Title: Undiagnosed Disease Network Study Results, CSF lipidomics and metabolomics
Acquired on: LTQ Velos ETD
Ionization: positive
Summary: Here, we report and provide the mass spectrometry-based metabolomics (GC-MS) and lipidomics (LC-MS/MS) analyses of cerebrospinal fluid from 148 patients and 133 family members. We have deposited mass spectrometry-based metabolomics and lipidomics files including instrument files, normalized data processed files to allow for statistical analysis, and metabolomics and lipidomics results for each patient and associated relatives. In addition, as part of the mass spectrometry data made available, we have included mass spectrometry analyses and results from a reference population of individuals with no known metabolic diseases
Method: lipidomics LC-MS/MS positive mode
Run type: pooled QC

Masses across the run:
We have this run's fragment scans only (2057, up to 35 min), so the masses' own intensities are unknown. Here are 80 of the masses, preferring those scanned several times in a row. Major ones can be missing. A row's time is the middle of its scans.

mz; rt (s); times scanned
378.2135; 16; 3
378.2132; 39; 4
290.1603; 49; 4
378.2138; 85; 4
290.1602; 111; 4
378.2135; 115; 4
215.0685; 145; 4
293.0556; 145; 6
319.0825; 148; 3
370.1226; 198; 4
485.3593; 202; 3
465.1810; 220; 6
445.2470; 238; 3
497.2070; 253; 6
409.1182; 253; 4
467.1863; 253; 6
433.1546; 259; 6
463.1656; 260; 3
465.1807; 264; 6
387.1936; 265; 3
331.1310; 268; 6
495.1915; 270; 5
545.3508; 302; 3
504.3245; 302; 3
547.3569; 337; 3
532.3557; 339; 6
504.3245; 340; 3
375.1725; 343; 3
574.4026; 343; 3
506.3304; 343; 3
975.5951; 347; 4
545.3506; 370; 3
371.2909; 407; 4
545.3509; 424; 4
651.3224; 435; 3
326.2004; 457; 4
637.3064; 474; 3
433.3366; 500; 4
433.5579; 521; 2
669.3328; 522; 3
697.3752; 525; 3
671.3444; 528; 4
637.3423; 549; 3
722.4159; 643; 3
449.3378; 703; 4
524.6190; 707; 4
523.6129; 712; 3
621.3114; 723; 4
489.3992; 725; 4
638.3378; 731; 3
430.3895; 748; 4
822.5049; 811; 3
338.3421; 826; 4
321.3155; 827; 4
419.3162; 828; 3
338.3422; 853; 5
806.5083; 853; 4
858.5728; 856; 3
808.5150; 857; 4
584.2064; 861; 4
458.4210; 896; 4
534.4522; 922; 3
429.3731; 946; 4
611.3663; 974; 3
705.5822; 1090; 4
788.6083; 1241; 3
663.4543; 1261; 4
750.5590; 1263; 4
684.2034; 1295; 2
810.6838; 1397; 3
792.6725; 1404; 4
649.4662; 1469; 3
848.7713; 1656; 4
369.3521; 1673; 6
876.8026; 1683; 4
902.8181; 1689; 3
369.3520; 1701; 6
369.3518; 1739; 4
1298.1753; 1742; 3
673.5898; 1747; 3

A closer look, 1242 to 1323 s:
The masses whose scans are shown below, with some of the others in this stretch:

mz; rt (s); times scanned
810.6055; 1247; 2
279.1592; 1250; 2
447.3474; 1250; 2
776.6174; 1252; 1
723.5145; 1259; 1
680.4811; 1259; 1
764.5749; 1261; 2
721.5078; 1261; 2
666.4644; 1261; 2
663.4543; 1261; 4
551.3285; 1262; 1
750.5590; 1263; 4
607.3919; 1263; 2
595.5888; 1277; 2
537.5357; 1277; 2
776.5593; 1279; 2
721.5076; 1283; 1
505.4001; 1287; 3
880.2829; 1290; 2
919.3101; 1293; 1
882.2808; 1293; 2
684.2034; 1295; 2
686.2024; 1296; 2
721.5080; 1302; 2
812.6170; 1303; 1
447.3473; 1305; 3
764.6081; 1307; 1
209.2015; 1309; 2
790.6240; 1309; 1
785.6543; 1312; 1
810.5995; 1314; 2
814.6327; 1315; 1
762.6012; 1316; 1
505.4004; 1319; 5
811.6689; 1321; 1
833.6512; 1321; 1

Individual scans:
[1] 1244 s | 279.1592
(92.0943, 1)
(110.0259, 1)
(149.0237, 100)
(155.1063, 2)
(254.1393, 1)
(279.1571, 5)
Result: Likely formula C16H22O4 ([M+H]+, ion C16H23O4+). Class: Benzene and substituted derivatives.
Assigned peaks:
279.1571 precursor
149.0237 C8H5O3+ loss of C8H18O

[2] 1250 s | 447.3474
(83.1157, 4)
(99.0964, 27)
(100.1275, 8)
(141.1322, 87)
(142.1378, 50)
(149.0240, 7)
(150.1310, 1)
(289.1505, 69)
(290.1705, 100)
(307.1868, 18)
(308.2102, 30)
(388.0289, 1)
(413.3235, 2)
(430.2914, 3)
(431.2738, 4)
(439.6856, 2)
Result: Ion formula probably C28H47O4+. Some main peaks are unassigned, so the spectrum may be mixed.

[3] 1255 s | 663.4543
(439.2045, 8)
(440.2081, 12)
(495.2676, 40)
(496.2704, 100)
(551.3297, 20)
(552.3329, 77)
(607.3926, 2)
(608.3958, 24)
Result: Tentatively Tris(2,4-di-tert-butylphenyl)phosphate, CC(C)(C)c1ccc(OP(=O)(Oc2ccc(C(C)(C)C)cc2C(C)(C)C)Oc2ccc(C(C)(C)C)cc2C(C)(C)C)c(C(C)(C)C)c1 (C42H63O4P, [M+H]+).

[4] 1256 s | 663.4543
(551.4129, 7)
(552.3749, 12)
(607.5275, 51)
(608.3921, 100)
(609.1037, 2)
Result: Ion formula probably C42H64O4P+. A better scan would help confirm this. Some main peaks are unassigned, so the spectrum may be mixed.

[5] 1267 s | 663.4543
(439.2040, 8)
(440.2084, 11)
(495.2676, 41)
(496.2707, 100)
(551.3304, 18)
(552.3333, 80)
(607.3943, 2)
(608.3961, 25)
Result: Tentatively Tris(2,4-di-tert-butylphenyl)phosphate, CC(C)(C)c1ccc(OP(=O)(Oc2ccc(C(C)(C)C)cc2C(C)(C)C)Oc2ccc(C(C)(C)C)cc2C(C)(C)C)c(C(C)(C)C)c1 (C42H63O4P, [M+H]+).

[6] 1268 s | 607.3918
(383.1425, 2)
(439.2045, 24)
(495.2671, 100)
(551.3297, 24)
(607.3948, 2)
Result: Likely formula C38H55O4P ([M+H]+, ion C38H56O4P+). Class: Organic phosphoric acids and derivatives.
Candidates for C38H55O4P [M+H]+, with the chance of each:
CC(C)(C)c1ccc(OP(=O)(Oc2ccc(C(C)(C)C)cc2C(C)(C)C)Oc2ccc(C(C)(C)C)cc2C(C)(C)C)cc1 (in silico) (16%)
(2-tert-butylphenyl) bis(2,4-ditert-butylphenyl) phosphate, CC(C)(C)c1ccc(OP(=O)(Oc2ccccc2C(C)(C)C)Oc2ccc(C(C)(C)C)cc2C(C)(C)C)c(C(C)(C)C)c1 (4%)
none of these (80%)
Assigned peaks:
607.3948 precursor
551.3297 C34H48O4P+ loss of C4H8
495.2671 C30H40O4P+ loss of C8H16
439.2045 C26H32O4P+ loss of C12H24

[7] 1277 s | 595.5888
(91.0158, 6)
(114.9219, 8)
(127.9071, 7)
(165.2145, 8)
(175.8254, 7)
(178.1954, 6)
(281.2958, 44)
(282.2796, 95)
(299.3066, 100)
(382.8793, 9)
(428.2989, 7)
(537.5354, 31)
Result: Formula candidates: C36H75N4O2+, score 0.32.

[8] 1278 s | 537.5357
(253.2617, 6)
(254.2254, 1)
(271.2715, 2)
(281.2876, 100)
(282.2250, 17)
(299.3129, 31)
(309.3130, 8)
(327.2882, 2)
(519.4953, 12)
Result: Ion formula C34H69N2O2+; adduct and structure open. A better scan would help confirm this. Some main peaks are unassigned, so the spectrum may be mixed.

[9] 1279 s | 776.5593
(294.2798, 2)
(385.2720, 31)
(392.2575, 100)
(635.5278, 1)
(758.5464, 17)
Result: Ion formula probably C45H79NO7P+. Class: Glycerophospholipids.
Assigned peaks:
392.2575 C19H39NO5P+
385.2720 C18H42O6P+

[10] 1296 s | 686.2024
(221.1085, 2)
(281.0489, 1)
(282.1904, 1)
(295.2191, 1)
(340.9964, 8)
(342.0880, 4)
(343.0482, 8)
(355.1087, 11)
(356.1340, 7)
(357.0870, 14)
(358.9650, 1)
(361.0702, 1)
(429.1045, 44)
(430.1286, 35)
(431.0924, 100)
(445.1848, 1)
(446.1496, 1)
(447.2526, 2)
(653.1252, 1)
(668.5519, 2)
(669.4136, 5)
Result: Reads as siloxane background ion. A better scan would help confirm this.

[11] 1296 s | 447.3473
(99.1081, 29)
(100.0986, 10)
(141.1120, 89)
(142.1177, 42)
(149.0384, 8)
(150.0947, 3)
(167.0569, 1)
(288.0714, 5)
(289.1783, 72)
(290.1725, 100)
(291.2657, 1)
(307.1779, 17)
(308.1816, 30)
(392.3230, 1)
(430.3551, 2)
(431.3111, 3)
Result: Ion formula probably C28H47O4+. Some main peaks are unassigned, so the spectrum may be mixed.

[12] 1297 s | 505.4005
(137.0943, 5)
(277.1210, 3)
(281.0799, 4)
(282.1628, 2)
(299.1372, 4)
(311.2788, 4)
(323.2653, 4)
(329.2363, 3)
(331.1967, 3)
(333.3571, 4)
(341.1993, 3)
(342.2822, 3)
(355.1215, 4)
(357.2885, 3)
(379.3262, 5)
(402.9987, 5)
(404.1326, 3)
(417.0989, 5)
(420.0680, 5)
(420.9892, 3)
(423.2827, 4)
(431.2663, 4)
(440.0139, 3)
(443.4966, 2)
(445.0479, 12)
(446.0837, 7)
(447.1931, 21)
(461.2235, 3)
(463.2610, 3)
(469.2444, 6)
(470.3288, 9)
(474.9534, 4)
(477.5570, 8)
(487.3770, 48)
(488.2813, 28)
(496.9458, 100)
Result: Ion formula probably C30H53N2O4+. A better scan would help confirm this.

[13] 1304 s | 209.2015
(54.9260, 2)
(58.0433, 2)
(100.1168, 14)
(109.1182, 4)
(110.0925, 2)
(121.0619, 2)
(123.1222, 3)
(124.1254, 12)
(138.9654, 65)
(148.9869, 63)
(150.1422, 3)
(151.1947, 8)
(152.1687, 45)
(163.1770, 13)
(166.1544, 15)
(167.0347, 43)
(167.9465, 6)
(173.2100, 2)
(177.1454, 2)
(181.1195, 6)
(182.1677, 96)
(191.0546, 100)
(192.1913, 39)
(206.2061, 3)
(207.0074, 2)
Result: Ion formula C13H25N2+; adduct and structure open. A better scan would help confirm this. Some main peaks are unassigned, so the spectrum may be mixed.

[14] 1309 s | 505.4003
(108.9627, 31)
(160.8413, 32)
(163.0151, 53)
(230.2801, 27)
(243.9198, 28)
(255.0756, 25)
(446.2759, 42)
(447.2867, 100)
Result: Ion formula probably C30H53N2O4+. A better scan would help confirm this.

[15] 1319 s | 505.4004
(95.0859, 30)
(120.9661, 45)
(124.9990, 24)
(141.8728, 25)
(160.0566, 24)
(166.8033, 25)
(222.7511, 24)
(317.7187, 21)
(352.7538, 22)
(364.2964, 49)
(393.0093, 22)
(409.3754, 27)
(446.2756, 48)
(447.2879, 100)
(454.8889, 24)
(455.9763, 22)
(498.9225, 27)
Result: Ion formula probably C30H53N2O4+. A better scan would help confirm this.

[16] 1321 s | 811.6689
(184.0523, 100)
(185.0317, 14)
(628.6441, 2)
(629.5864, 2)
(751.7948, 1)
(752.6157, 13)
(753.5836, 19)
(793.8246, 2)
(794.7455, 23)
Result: Likely the lipid SM 42:3;O2 (C47H91N2O6P, [M+H]+). A better scan would help confirm this.
Assigned peaks:
185.0317 C3H10N2O5P+

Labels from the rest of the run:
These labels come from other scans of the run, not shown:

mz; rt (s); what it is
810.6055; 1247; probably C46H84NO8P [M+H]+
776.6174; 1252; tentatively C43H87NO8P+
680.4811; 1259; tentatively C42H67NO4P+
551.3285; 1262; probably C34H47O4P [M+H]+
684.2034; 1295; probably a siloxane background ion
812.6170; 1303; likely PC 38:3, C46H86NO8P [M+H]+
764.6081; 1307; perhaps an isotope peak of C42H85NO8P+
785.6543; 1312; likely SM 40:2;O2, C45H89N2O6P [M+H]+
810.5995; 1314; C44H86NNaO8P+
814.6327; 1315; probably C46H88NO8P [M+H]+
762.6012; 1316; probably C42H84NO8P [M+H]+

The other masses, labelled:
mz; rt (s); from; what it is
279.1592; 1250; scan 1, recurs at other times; probably C16H22O4 [M+H]+ (perhaps background, or a peak's tail)
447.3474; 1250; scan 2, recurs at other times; tentatively C28H47O4+ (the spectrum may be mixed) (perhaps background, or a peak's tail)
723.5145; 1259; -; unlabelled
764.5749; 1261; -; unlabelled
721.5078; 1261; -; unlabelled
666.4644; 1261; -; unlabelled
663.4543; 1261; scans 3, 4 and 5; tentatively Tris(2,4-di-tert-butylphenyl)phosphate, C42H63O4P [M+H]+, usually a lab contaminant
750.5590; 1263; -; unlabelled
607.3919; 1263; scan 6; probably C38H55O4P [M+H]+
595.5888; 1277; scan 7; unlabelled
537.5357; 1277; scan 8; probably C34H69N2O2+ (the spectrum may be mixed)
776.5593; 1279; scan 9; tentatively C45H79NO7P+
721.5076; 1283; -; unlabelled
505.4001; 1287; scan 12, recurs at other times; tentatively C30H53N2O4+ (perhaps background, or a peak's tail)
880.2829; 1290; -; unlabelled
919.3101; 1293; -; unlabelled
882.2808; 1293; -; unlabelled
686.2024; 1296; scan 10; probably a siloxane background ion
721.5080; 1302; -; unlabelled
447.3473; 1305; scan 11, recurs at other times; tentatively C28H47O4+ (the spectrum may be mixed) (perhaps background, or a peak's tail)
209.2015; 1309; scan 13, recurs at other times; probably C13H25N2+ (the spectrum may be mixed) (perhaps background, or a peak's tail)
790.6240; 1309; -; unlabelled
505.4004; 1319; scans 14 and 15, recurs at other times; tentatively C30H53N2O4+ (perhaps background, or a peak's tail)
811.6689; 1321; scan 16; likely SM 42:3;O2, C47H91N2O6P [M+H]+
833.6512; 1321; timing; probably [M+Na]+ of the molecule that gives 811.6689 (likely SM 42:3;O2)

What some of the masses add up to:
- At 1321 s, 2 masses probably come from one molecule, likely SM 42:3;O2 (C47H91N2O6P): 811.6689 [M+H]+ and 833.6512 [M+Na]+.